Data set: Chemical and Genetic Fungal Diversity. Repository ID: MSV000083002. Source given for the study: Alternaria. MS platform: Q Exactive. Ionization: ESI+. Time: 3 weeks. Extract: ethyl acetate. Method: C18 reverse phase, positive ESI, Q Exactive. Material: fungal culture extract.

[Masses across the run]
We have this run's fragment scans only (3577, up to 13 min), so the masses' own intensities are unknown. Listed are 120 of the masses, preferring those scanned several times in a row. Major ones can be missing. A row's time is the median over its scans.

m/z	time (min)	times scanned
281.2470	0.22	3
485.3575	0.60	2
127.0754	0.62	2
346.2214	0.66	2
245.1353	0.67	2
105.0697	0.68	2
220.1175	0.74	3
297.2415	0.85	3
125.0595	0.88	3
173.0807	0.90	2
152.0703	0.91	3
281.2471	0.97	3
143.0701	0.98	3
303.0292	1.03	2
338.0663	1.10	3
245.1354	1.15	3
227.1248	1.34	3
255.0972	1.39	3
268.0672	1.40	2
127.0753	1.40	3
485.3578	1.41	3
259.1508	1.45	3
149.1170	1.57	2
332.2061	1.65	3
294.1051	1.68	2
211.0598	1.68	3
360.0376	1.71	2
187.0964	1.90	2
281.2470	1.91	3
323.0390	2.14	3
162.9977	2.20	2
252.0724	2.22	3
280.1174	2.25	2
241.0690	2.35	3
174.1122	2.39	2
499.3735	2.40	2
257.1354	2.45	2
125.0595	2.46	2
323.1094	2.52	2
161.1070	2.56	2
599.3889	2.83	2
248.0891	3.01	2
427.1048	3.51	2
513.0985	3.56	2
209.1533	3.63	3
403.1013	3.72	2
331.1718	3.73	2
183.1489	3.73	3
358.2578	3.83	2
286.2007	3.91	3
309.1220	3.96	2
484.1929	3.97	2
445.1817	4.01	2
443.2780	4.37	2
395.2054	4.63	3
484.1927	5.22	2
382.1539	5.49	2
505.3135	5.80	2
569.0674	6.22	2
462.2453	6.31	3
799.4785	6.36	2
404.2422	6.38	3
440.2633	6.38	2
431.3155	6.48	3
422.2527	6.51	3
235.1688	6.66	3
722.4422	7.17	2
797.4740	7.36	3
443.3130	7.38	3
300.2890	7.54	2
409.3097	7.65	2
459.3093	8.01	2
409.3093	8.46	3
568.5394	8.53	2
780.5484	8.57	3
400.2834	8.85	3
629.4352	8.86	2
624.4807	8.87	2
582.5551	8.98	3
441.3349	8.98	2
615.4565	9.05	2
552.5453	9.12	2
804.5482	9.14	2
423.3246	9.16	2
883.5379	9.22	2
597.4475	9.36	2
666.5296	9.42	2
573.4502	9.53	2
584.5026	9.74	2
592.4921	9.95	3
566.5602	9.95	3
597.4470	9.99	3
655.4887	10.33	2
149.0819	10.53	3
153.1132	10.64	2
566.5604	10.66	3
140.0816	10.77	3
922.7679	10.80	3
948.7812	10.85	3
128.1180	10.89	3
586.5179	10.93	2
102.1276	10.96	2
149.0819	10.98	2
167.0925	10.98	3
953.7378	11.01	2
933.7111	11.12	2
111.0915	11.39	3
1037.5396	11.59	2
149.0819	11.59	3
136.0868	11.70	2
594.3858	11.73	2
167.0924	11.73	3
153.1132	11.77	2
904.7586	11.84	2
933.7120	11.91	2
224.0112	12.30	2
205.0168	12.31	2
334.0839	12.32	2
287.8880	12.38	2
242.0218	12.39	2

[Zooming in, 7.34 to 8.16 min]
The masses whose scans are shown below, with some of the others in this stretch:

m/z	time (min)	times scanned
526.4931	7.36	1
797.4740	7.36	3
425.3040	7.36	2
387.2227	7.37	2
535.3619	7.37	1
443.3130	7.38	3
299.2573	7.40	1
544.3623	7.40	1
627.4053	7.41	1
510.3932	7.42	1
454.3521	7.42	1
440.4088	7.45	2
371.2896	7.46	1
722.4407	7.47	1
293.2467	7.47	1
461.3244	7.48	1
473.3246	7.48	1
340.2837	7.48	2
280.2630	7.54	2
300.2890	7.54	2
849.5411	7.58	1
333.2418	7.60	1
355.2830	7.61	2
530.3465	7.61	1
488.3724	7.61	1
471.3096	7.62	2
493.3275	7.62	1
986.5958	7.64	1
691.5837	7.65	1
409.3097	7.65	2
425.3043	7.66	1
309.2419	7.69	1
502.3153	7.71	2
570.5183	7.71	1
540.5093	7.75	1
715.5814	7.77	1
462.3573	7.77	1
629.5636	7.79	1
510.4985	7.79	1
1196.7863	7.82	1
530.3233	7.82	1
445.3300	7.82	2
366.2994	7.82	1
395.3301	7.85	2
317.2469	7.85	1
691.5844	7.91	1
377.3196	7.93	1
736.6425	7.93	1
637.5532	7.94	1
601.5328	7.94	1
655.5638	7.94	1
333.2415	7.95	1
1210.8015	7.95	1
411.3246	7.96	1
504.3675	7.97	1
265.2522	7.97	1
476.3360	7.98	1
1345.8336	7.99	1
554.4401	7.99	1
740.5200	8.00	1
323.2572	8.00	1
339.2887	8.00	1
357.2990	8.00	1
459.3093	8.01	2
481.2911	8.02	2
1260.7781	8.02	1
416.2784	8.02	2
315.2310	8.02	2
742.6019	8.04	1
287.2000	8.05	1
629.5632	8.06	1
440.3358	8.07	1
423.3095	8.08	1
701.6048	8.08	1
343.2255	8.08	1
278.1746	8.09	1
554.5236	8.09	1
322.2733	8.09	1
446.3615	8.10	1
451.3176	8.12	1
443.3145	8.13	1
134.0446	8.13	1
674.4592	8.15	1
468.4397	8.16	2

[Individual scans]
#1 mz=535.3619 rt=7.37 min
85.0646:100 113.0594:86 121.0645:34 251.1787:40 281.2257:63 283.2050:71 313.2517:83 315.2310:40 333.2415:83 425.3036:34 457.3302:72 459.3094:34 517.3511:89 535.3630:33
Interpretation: Ion formula C31H51O7+; adduct and structure open.
Assigned peaks: 85.0646 C5H9O+; 113.0594 C6H9O2+; 121.0645 C8H9O+; 251.1787 C19H23+; 281.2257 C21H29+; 283.2050 C20H27O+; 313.2517 C22H33O+; 315.2310 C21H31O2+; 333.2415 C21H33O3+; 425.3036 C28H41O3+; 457.3302 C29H45O4+; 459.3094 C28H43O5+; 517.3511 C31H49O6+; 535.3630 C31H51O7+ precursor

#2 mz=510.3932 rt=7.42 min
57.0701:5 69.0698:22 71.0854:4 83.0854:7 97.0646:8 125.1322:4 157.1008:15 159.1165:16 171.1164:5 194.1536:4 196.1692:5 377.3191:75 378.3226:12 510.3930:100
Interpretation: Tentative composition C33H52NO3+.
Assigned peaks: 57.0701 C4H9+; 69.0698 C5H9+; 71.0854 C5H11+; 83.0854 C6H11+; 97.0646 C6H9O+; 125.1322 C9H17+; 157.1008 C12H13+; 159.1165 C12H15+; 171.1164 C13H15+; 194.1536 C12H20NO+; 196.1692 C12H22NO+; 377.3191 C28H41+; 510.3930 C33H52NO3+ precursor

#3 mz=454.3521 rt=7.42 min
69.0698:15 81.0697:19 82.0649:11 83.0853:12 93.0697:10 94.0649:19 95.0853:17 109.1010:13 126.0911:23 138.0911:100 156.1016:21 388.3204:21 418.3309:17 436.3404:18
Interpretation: Ion formula C26H48NO5+; adduct and structure open.
Assigned peaks: 69.0698 C5H9+; 81.0697 C6H9+; 82.0649 C5H8N+; 83.0853 C6H11+; 93.0697 C7H9+; 94.0649 C6H8N+; 95.0853 C7H11+; 109.1010 C8H13+; 126.0911 C7H12NO+; 138.0911 C8H12NO+; 156.1016 C8H14NO2+; 388.3204 C25H42NO2+; 418.3309 C26H44NO3+; 436.3404 C26H46NO4+

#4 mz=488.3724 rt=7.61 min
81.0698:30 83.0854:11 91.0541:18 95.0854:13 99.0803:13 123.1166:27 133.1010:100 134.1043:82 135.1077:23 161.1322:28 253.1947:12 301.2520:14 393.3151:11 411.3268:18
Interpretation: C30H50NO4+; most likely C30H46O4 as [M+NH4]+. No structure assigned.
Assigned peaks: 81.0698 C6H9+; 83.0854 C6H11+; 91.0541 C7H7+; 95.0854 C7H11+; 99.0803 C6H11O+; 123.1166 C9H15+; 133.1010 C10H13+; 161.1322 C12H17+; 253.1947 C19H25+; 301.2520 C21H33O+; 393.3151 C28H41O+

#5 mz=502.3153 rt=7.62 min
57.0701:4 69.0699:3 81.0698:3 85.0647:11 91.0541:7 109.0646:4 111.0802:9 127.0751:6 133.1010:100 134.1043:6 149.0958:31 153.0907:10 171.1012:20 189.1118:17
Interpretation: C29H40O6, [M+NH4]+: CCCc1ccc(C2OC(C(O)CO)C3OC(c4ccc(CCC)cc4)OC(CCC)C3O2)cc1 or an isomer (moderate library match).
Assigned peaks: 85.0647 C5H9O+; 91.0541 C7H7+; 109.0646 C7H9O+; 133.1010 C10H13+; 149.0958 C10H13O+; 153.0907 C9H13O2+; 171.1012 C9H15O3+; 189.1118 C9H17O4+

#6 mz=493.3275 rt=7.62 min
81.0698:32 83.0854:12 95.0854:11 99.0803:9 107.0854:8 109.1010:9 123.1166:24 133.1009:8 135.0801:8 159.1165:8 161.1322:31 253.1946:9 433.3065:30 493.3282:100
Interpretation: Elutes with scan 4, and the two masses fit one molecule, C30H46O4, as [M+NH4]+ there and [M+Na]+ here. So this ion is probably C30H46NaO4+.
Assigned peaks: 81.0698 C6H9+; 83.0854 C6H11+; 95.0854 C7H11+; 99.0803 C6H11O+; 107.0854 C8H11+; 109.1010 C8H13+; 123.1166 C9H15+; 133.1009 C10H13+; 135.0801 C9H11O+; 159.1165 C12H15+; 161.1322 C12H17+; 253.1946 C19H25+; 433.3065 C28H42NaO2+; 493.3282 C30H46NaO4+ precursor

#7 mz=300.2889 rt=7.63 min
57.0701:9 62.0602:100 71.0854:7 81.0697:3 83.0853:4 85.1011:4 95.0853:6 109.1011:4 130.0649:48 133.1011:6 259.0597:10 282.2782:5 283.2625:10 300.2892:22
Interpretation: N-acylethanolamine; NAE 16:0; C18H37NO2; [M+H]+.
Assigned peaks: 57.0701 C4H9+; 62.0602 C2H8NO+; 71.0854 C5H11+; 85.1011 C6H13+; 95.0853 C7H11+; 133.1011 C10H13+; 282.2782 C18H36NO+; 283.2625 C18H35O2+; 300.2892 C18H38NO2+ precursor

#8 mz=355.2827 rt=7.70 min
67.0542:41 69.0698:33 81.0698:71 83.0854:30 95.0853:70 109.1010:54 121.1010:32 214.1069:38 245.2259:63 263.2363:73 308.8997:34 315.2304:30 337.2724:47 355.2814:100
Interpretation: Tentative: MG 18:2 (C21H38O4, [M+H]+).
Assigned peaks: 81.0698 C6H9+; 83.0854 C6H11+; 95.0853 C7H11+; 109.1010 C8H13+; 121.1010 C9H13+; 245.2259 C18H29+; 263.2363 C18H31O+; 337.2724 C21H37O3+; 355.2814 C21H39O4+ precursor

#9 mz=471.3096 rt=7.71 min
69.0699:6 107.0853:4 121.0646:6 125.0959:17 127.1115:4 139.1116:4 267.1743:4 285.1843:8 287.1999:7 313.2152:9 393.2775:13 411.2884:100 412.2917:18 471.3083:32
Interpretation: Ion formula C29H43O5+; adduct and structure open.
Assigned peaks: 69.0699 C5H9+; 121.0646 C8H9O+; 125.0959 C8H13O+; 127.1115 C8H15O+; 285.1843 C19H25O2+; 287.1999 C19H27O2+; 313.2152 C21H29O2+; 393.2775 C27H37O2+; 411.2884 C27H39O3+; 471.3083 C29H43O5+ precursor

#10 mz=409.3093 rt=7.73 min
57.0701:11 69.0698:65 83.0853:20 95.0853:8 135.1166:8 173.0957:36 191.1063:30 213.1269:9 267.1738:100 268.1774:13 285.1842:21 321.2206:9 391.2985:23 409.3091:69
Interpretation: Ion formula C28H41O2+; adduct and structure open.
Assigned peaks: 57.0701 C4H9+; 69.0698 C5H9+; 83.0853 C6H11+; 95.0853 C7H11+; 135.1166 C10H15+; 173.0957 C12H13O+; 191.1063 C12H15O2+; 213.1269 C15H17O+; 267.1738 C19H23O+; 285.1842 C19H25O2+; 321.2206 C23H29O+; 391.2985 C28H39O+; 409.3091 C28H41O2+ precursor

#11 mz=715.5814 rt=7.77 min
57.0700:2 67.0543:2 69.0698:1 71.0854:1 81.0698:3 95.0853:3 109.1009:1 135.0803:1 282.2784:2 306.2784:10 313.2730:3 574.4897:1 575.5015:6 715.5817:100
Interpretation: C40H79N2O8+ fits the precursor's mass; [M+H]+ of C40H78N2O8. Structure not assigned.
Assigned peaks: 57.0700 C4H9+; 67.0543 C5H7+; 69.0698 C5H9+; 71.0854 C5H11+; 81.0698 C6H9+; 95.0853 C7H11+; 109.1009 C8H13+; 135.0803 C9H11O+; 282.2784 C18H36NO+; 306.2784 C20H36NO+; 313.2730 C19H37O3+; 575.5015 C37H67O4+; 715.5817 C40H79N2O8+ precursor

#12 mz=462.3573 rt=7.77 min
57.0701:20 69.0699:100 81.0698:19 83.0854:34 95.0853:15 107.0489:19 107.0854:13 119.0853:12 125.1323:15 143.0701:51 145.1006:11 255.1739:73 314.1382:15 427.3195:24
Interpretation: C28H48NO4+; most likely C28H44O4 as [M+NH4]+. No structure assigned.
Assigned peaks: 57.0701 C4H9+; 69.0699 C5H9+; 81.0698 C6H9+; 83.0854 C6H11+; 95.0853 C7H11+; 107.0489 C7H7O+; 107.0854 C8H11+; 119.0853 C9H11+; 125.1323 C9H17+; 143.0701 C7H11O3+; 145.1006 C11H13+; 427.3195 C28H43O3+
Structure candidates for C28H44O4 [M+NH4]+, most likely first: 3beta,5alpha,9alpha-trihydroxyergosta-7,22-dien-6-one, CC(C)C(C)C=CC(C)C1CCC2C3=CC(=O)C4(O)CC(O)CCC4(C)C3(O)CCC21C: 0.26; CC(C)C(C)C=CC(C)C1CCC2C3=CC(O)C45CC(O)CCC4(C)C3(CCC21C)OO5: 0.06; not listed: 0.68

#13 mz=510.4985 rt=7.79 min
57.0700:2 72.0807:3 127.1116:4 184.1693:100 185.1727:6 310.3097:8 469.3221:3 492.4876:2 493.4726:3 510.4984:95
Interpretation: C31H64N3O2+; most likely C31H63N3O2 as [M+H]+. No structure assigned.
Assigned peaks: 127.1116 C8H15O+; 184.1693 C11H22NO+; 310.3097 C20H40NO+; 510.4984 C31H64N3O2+ precursor
Structure candidates for C31H63N3O2 [M+H]+, most likely first: CCCCCCCCCCCCCCCC(=O)NCCCCNCCCNC(=O)CCCCCCC (in silico): 0.20; not listed: 0.80

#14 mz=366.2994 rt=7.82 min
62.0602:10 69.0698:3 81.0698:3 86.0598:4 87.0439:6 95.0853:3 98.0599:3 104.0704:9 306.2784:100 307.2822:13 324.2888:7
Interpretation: C22H40NO3+; most likely C22H39NO3 as [M+H]+. No structure assigned. Class: Fatty Acyls.
Assigned peaks: 62.0602 C2H8NO+; 87.0439 C4H7O2+; 104.0704 C4H10NO2+; 306.2784 C20H36NO+; 324.2888 C20H38NO2+
Structure candidates for C22H39NO3 [M+H]+, most likely first: CCCCCC=CCC=CCCCCCCCC(=O)NCCOC(C)=O (in silico): 0.22; not listed: 0.78

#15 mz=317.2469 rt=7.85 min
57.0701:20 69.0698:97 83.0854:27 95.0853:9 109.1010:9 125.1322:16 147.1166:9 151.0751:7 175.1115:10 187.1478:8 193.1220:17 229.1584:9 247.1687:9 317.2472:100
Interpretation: Ion formula C21H33O2+; adduct and structure open.
Assigned peaks: 57.0701 C4H9+; 69.0698 C5H9+; 83.0854 C6H11+; 95.0853 C7H11+; 109.1010 C8H13+; 125.1322 C9H17+; 147.1166 C11H15+; 151.0751 C9H11O2+; 175.1115 C12H15O+; 187.1478 C14H19+; 193.1220 C12H17O2+; 229.1584 C16H21O+; 247.1687 C16H23O2+; 317.2472 C21H33O2+ precursor

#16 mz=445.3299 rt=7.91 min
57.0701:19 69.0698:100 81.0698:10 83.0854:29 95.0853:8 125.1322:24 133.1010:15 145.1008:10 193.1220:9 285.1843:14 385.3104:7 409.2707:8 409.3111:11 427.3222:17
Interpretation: Comes out with scan 12, and the two masses fit one molecule, C28H44O4, as [M+NH4]+ there and [M+H]+ here. The ion is then C28H45O4+.
Assigned peaks: 57.0701 C4H9+; 69.0698 C5H9+; 81.0698 C6H9+; 83.0854 C6H11+; 95.0853 C7H11+; 125.1322 C9H17+; 133.1010 C10H13+; 145.1008 C11H13+; 193.1220 C12H17O2+; 285.1843 C19H25O2+; 385.3104 C26H41O2+

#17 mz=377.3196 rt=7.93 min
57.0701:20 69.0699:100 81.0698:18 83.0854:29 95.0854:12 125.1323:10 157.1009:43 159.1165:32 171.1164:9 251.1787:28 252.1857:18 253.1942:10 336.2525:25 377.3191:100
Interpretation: Ion formula C28H41+; adduct and structure open.
Assigned peaks: 57.0701 C4H9+; 69.0699 C5H9+; 81.0698 C6H9+; 83.0854 C6H11+; 95.0854 C7H11+; 125.1323 C9H17+; 157.1009 C12H13+; 159.1165 C12H15+; 171.1164 C13H15+; 251.1787 C19H23+; 253.1942 C19H25+; 377.3191 C28H41+ precursor
Structure candidates for C28H44O2 [M+H-2H2O]+, most likely first: CC1=C(C=CC2=CCCC3(C)C2CCC3C(C)C=CC(C)C(C)C)CC(O)CC1O: 0.06; CC(C)C(C)C=CC(C)C1CCC2C3=C(CCC21C)C1(C)CCC(O)CC1(O)C=C3 (in silico): 0.05; not listed: 0.89

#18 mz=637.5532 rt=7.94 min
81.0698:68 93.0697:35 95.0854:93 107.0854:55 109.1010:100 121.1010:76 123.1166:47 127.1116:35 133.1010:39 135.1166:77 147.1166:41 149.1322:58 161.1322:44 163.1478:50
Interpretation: Formula C43H72O3 ([M+H]+), rings plus double bonds: 8. No structure assigned.
Assigned peaks: 81.0698 C6H9+; 93.0697 C7H9+; 95.0854 C7H11+; 107.0854 C8H11+; 109.1010 C8H13+; 121.1010 C9H13+; 123.1166 C9H15+; 127.1116 C8H15O+; 133.1010 C10H13+; 135.1166 C10H15+; 147.1166 C11H15+; 149.1322 C11H17+; 161.1322 C12H17+; 163.1478 C12H19+

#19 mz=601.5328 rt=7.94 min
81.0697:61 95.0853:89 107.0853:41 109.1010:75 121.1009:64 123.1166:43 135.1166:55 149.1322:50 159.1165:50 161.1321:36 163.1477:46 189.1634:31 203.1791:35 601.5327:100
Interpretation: Appears at about the same time as scan 18, and the two masses fit one molecule, C43H72O3, as [M+H]+ there and [M+H-2H2O]+ here. That would make the ion C43H69O+.
Assigned peaks: 81.0697 C6H9+; 95.0853 C7H11+; 107.0853 C8H11+; 109.1010 C8H13+; 121.1009 C9H13+; 123.1166 C9H15+; 135.1166 C10H15+; 149.1322 C11H17+; 159.1165 C12H15+; 161.1321 C12H17+; 163.1477 C12H19+; 189.1634 C14H21+; 203.1791 C15H23+; 601.5327 C43H69O+ precursor

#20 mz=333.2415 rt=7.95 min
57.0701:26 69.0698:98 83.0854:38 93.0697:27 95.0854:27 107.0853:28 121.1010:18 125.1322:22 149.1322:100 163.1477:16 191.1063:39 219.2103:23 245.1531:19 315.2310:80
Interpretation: Ion formula C21H33O3+; adduct and structure open.
Assigned peaks: 57.0701 C4H9+; 69.0698 C5H9+; 83.0854 C6H11+; 93.0697 C7H9+; 95.0854 C7H11+; 107.0853 C8H11+; 121.1010 C9H13+; 125.1322 C9H17+; 149.1322 C11H17+; 163.1477 C12H19+; 191.1063 C12H15O2+; 219.2103 C16H27+; 245.1531 C16H21O2+; 315.2310 C21H31O2+

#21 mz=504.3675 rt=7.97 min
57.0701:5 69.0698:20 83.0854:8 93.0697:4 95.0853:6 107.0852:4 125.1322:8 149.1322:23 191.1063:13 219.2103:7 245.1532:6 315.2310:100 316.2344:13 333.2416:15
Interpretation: Ion formula C30H50NO5+; adduct and structure open.
Assigned peaks: 57.0701 C4H9+; 69.0698 C5H9+; 83.0854 C6H11+; 95.0853 C7H11+; 107.0852 C8H11+; 125.1322 C9H17+; 149.1322 C11H17+; 191.1063 C12H15O2+; 219.2103 C16H27+; 245.1532 C16H21O2+; 315.2310 C21H31O2+; 333.2416 C21H33O3+

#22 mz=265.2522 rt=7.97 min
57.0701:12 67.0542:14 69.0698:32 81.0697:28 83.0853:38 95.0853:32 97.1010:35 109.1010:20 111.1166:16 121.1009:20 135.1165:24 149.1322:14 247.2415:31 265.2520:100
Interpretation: Ion formula C18H33O+; adduct and structure open. May be an in-source fragment.
Assigned peaks: 57.0701 C4H9+; 67.0542 C5H7+; 69.0698 C5H9+; 81.0697 C6H9+; 83.0853 C6H11+; 95.0853 C7H11+; 97.1010 C7H13+; 109.1010 C8H13+; 111.1166 C8H15+; 121.1009 C9H13+; 135.1165 C10H15+; 149.1322 C11H17+; 247.2415 C18H31+; 265.2520 C18H33O+ precursor

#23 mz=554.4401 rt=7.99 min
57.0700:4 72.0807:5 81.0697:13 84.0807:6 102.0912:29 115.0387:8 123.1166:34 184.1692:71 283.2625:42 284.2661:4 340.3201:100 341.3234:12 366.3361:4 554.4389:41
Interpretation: Ion formula C32H60NO6+; adduct and structure open. Class: Fatty Acyls.
Assigned peaks: 72.0807 C4H10N+; 81.0697 C6H9+; 84.0807 C5H10N+; 102.0912 C5H12NO+; 115.0387 C5H7O3+; 123.1166 C9H15+; 184.1692 C11H22NO+; 283.2625 C18H35O2+; 340.3201 C21H42NO2+; 554.4389 C32H60NO6+ precursor

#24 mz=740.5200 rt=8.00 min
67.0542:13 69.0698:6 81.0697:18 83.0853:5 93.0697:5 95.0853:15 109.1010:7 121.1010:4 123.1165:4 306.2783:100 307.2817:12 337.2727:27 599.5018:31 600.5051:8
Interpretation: PE 36:4, C41H74NO8P, [M+H]+; phosphatidylethanolamine by its class-specific fragments.
Assigned peaks: 67.0542 C5H7+; 69.0698 C5H9+; 81.0697 C6H9+; 83.0853 C6H11+; 93.0697 C7H9+; 95.0853 C7H11+; 109.1010 C8H13+; 123.1165 C9H15+; 306.2783 C20H36NO+; 337.2727 C21H37O3+; 599.5018 C39H67O4+

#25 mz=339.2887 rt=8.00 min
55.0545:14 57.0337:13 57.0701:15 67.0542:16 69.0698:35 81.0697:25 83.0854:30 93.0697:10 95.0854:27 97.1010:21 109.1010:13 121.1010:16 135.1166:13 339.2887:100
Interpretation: Ion formula C21H39O3+; adduct and structure open. Class: Glycerolipids. May be an in-source fragment.
Assigned peaks: 55.0545 C4H7+; 57.0337 C3H5O+; 57.0701 C4H9+; 67.0542 C5H7+; 69.0698 C5H9+; 81.0697 C6H9+; 83.0854 C6H11+; 93.0697 C7H9+; 95.0854 C7H11+; 97.1010 C7H13+; 109.1010 C8H13+; 121.1010 C9H13+; 135.1166 C10H15+; 339.2887 C21H39O3+ precursor

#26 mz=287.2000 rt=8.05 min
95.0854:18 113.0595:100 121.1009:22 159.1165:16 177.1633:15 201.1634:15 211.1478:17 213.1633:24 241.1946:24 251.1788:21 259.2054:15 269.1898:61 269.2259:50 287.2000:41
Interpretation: Ion formula C19H27O2+; adduct and structure open.
Assigned peaks: 95.0854 C7H11+; 113.0595 C6H9O2+; 121.1009 C9H13+; 159.1165 C12H15+; 177.1633 C13H21+; 201.1634 C15H21+; 211.1478 C16H19+; 213.1633 C16H21+; 241.1946 C18H25+; 251.1788 C19H23+; 259.2054 C18H27O+; 269.1898 C19H25O+; 287.2000 C19H27O2+ precursor

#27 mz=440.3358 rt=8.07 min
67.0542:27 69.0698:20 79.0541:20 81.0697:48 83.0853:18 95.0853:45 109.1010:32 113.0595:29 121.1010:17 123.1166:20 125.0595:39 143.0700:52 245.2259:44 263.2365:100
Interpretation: Ion formula C25H46NO5+; adduct and structure open.
Assigned peaks: 67.0542 C5H7+; 69.0698 C5H9+; 79.0541 C6H7+; 81.0697 C6H9+; 83.0853 C6H11+; 95.0853 C7H11+; 109.1010 C8H13+; 113.0595 C6H9O2+; 121.1010 C9H13+; 123.1166 C9H15+; 125.0595 C7H9O2+; 143.0700 C7H11O3+; 245.2259 C18H29+; 263.2365 C18H31O+

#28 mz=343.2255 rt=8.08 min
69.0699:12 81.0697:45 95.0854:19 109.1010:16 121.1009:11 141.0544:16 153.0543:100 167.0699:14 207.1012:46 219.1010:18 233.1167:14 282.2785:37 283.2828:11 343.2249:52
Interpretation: C22H31O3+; most likely C22H30O3 as [M+H]+. No structure assigned.
Assigned peaks: 69.0699 C5H9+; 81.0697 C6H9+; 95.0854 C7H11+; 109.1010 C8H13+; 121.1009 C9H13+; 141.0544 C7H9O3+; 153.0543 C8H9O3+; 167.0699 C9H11O3+; 207.1012 C12H15O3+; 219.1010 C13H15O3+; 233.1167 C14H17O3+; 343.2249 C22H31O3+ precursor

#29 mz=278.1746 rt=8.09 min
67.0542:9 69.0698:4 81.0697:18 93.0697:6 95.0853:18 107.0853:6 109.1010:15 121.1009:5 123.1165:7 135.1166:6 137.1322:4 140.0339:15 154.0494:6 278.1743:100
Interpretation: C16H24NO3+; most likely C16H23NO3 as [M+H]+. No structure assigned.
Assigned peaks: 67.0542 C5H7+; 69.0698 C5H9+; 81.0697 C6H9+; 93.0697 C7H9+; 95.0853 C7H11+; 107.0853 C8H11+; 109.1010 C8H13+; 121.1009 C9H13+; 123.1165 C9H15+; 135.1166 C10H15+; 137.1322 C10H17+; 140.0339 C6H6NO3+; 154.0494 C7H8NO3+; 278.1743 C16H24NO3+ precursor
Structure candidates for C16H23NO3 [M+H]+, most likely first: Cordypyridone B, C=CC1(C)CC(C)CC(C)C1c1c(O)ccn(O)c1=O: 0.18; CC1CC(C)C2c3c(ccn(O)c3=O)OC(C)C2(C)C1: 0.08; Asperpyridone A, COn1ccc2c(c1=O)C1C(C)CC(C)CC1C(C)O2: 0.04; Hypocrellutin A, CC1CC(C)C2c3c(ccn(O)c3=O)OC(C)(C1)C2C: 0.04; Methyl pyridoxatin, C=CC1CC(C)CC(C)C1c1c(O)ccn(OC)c1=O: 0.03; not listed: 0.63

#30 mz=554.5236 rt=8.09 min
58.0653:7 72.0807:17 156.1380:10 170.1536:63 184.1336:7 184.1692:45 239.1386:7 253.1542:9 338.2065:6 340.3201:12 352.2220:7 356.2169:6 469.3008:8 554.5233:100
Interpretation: Formula only (level 4): C33H67N3O3, [M+H]+.
Assigned peaks: 58.0653 C3H8N+; 72.0807 C4H10N+; 156.1380 C9H18NO+; 170.1536 C10H20NO+; 184.1336 C10H18NO2+; 184.1692 C11H22NO+; 340.3201 C21H42NO2+; 554.5233 C33H68N3O3+ precursor

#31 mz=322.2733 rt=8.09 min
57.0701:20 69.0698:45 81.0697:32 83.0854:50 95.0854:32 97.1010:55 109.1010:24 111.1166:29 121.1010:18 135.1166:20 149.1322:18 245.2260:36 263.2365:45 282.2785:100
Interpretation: Ion formula C20H36NO2+; adduct and structure open.
Assigned peaks: 57.0701 C4H9+; 69.0698 C5H9+; 81.0697 C6H9+; 83.0854 C6H11+; 95.0854 C7H11+; 97.1010 C7H13+; 109.1010 C8H13+; 111.1166 C8H15+; 121.1010 C9H13+; 135.1166 C10H15+; 149.1322 C11H17+; 245.2260 C18H29+; 263.2365 C18H31O+

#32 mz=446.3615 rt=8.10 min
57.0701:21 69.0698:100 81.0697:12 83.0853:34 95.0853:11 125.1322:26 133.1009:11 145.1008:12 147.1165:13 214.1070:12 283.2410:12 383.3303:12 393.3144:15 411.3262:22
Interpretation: C28H48NO3+; most likely C28H44O3 as [M+NH4]+. No structure assigned.
Assigned peaks: 57.0701 C4H9+; 69.0698 C5H9+; 81.0697 C6H9+; 83.0853 C6H11+; 95.0853 C7H11+; 125.1322 C9H17+; 133.1009 C10H13+; 145.1008 C11H13+; 147.1165 C11H15+; 283.2410 C21H31+; 383.3303 C27H43O+; 393.3144 C28H41O+; 411.3262 C28H43O2+

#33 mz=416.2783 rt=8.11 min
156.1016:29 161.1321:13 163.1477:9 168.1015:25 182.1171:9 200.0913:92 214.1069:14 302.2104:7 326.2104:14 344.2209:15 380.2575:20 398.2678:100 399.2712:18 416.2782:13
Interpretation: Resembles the [M+H]+ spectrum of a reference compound (CCC(C)c1c(O)c(C(=O)C2C3C(C)CC(C)CC3C=CC2C2(C)OC2C)c(O)n1C, m/z 430.2952); the precursor differs by -CH2. (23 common, 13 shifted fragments) Formula C25H37NO4, [M+H]+. Most simply one CH2 fewer (demethylated form or lower homolog), position undetermined. The scaffold is a hypothesis.
Assigned peaks: 156.1016 C8H14NO2+; 161.1321 C12H17+; 163.1477 C12H19+; 168.1015 C9H14NO2+; 182.1171 C10H16NO2+; 200.0913 C9H14NO4+; 214.1069 C10H16NO4+; 302.2104 C19H28NO2+; 326.2104 C21H28NO2+; 344.2209 C21H30NO3+; 380.2575 C25H34NO2+; 398.2678 C25H36NO3+; 416.2782 C25H38NO4+ precursor

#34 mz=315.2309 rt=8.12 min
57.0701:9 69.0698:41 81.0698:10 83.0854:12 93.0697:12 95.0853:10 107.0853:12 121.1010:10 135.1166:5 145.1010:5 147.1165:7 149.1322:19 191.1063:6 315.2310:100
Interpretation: Ion formula C21H31O2+; adduct and structure open. May be an in-source fragment.
Assigned peaks: 57.0701 C4H9+; 69.0698 C5H9+; 81.0698 C6H9+; 83.0854 C6H11+; 93.0697 C7H9+; 95.0853 C7H11+; 107.0853 C8H11+; 121.1010 C9H13+; 135.1166 C10H15+; 145.1010 C11H13+; 147.1165 C11H15+; 149.1322 C11H17+; 191.1063 C12H15O2+; 315.2310 C21H31O2+ precursor

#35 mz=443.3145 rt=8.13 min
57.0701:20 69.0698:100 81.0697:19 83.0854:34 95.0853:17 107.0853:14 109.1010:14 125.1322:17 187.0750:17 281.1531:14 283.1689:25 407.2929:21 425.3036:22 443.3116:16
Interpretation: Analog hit: Ergosterol peroxide | CC(C)C(C)C=CC(C)C1CCC2C1(C)CCC1C23C=CC2(CC(O)CCC12C)OO3 | [M+H]+ | delta +13.9793 | +O -H2. (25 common, 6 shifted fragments) That gives C28H42O4 ([M+H]+). The formula is firmer than the structure.
Assigned peaks: 57.0701 C4H9+; 69.0698 C5H9+; 81.0697 C6H9+; 83.0854 C6H11+; 95.0853 C7H11+; 107.0853 C8H11+; 109.1010 C8H13+; 187.0750 C12H11O2+; 283.1689 C19H23O2+; 407.2929 C28H39O2+; 425.3036 C28H41O3+; 443.3116 C28H43O4+ precursor

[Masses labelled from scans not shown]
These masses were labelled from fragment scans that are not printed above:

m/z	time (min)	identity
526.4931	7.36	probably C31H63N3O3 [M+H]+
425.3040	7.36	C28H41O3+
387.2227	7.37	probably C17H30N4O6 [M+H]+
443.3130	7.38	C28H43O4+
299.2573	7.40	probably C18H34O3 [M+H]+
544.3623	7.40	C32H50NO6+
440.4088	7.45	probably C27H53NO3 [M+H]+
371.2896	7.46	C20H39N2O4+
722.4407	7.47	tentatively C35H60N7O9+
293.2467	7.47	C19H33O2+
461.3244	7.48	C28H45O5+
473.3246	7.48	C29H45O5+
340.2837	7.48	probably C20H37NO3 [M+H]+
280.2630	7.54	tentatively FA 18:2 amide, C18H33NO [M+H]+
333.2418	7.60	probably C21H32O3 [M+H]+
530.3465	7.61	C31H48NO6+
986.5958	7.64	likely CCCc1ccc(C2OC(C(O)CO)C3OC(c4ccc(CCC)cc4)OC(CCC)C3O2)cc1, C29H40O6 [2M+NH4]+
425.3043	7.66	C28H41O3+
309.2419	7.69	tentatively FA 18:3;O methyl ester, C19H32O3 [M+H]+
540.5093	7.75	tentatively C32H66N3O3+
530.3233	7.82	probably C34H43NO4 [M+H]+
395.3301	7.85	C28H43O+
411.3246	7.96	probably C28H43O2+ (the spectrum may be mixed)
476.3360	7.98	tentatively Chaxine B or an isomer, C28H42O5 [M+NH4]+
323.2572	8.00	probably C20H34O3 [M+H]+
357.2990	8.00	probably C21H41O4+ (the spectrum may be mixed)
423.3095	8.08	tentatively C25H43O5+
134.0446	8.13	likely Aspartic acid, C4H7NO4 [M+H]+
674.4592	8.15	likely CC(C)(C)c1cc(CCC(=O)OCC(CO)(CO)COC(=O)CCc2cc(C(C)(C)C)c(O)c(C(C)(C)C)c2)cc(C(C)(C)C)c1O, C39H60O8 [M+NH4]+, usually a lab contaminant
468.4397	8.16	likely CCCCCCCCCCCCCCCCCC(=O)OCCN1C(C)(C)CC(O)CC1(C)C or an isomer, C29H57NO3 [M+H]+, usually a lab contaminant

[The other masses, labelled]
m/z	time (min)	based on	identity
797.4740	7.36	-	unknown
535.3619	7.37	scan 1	C31H51O7+
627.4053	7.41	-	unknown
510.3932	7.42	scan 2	tentatively C33H52NO3+
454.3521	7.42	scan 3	C26H48NO5+
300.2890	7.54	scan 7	NAE 16:0, C18H37NO2 [M+H]+
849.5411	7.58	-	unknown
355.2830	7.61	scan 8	tentatively MG 18:2 or an isomer, C21H38O4 [M+H]+
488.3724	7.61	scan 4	probably C30H46O4 [M+NH4]+
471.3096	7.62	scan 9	C29H43O5+
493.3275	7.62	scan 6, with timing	probably [M+Na]+ of the molecule that gives 488.3724 (C30H46O4)
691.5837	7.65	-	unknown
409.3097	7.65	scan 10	C28H41O2+
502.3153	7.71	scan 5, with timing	probably [M+NH4]+ of the molecule that gives 986.5958 (C29H40O6)
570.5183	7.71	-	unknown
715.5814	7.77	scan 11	probably C40H78N2O8 [M+H]+
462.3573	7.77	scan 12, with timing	probably [M+NH4]+ of the molecule that gives 445.3300 (C28H44O4)
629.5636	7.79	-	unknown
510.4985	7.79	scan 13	probably C31H63N3O2 [M+H]+
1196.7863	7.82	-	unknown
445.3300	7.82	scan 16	probably C28H44O4 [M+H]+
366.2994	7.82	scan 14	probably C22H39NO3 [M+H]+
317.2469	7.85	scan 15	C21H33O2+
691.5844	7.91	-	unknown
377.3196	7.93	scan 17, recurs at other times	C28H41+ (perhaps background, or a peak's tail)
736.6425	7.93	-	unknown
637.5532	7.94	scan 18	probably C43H72O3 [M+H]+
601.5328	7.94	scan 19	C43H69O+
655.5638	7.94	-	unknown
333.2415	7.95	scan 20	C21H33O3+
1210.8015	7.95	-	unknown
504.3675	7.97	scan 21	C30H50NO5+
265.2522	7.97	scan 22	C18H33O+
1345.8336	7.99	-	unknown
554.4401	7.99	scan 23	C32H60NO6+
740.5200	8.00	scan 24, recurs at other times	PE 36:4, C41H74NO8P [M+H]+ (perhaps background, or a peak's tail)
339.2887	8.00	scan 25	C21H39O3+
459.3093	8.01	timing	probably [M+H]+ of the molecule that gives 476.3360 (tentatively Chaxine B or an isomer)
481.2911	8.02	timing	probably [M+Na]+ of the molecule that gives 476.3360 (tentatively Chaxine B or an isomer)
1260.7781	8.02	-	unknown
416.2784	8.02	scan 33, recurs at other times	probably C25H37NO4 [M+H]+ (perhaps background, or a peak's tail)
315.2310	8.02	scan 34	C21H31O2+
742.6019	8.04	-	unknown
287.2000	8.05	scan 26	C19H27O2+
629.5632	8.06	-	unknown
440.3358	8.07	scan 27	C25H46NO5+
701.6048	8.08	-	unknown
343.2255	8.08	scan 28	probably C22H30O3 [M+H]+
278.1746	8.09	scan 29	probably C16H23NO3 [M+H]+
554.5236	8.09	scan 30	probably C33H67N3O3 [M+H]+
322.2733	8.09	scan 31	C20H36NO2+
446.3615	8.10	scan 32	probably C28H44O3 [M+NH4]+
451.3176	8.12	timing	probably [M+Na]+ of the molecule that gives 446.3615 (C28H44O3)
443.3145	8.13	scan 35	probably C28H42O4 [M+H]+

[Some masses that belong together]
- At 7.61 min, 2 masses probably come from one molecule, C30H46O4: 488.3724 [M+NH4]+ and 493.3275 [M+Na]+.
- At 7.64 min, 2 masses probably come from one molecule, likely CCCc1ccc(C2OC(C(O)CO)C3OC(c4ccc(CCC)cc4)OC(CCC)C3O2)cc1 (C29H40O6): 986.5958 [2M+NH4]+ and 502.3153 [M+NH4]+.
- At 7.82 min, 2 masses probably come from one molecule, C28H44O4: 445.3300 [M+H]+ and 462.3573 [M+NH4]+.
- At 7.98 min, 3 masses probably come from one molecule, tentatively Chaxine B or an isomer (C28H42O5): 476.3360 [M+NH4]+, 459.3093 [M+H]+ and 481.2911 [M+Na]+.
- At 8.10 min, 2 masses probably come from one molecule, C28H44O3: 446.3615 [M+NH4]+ and 451.3176 [M+Na]+.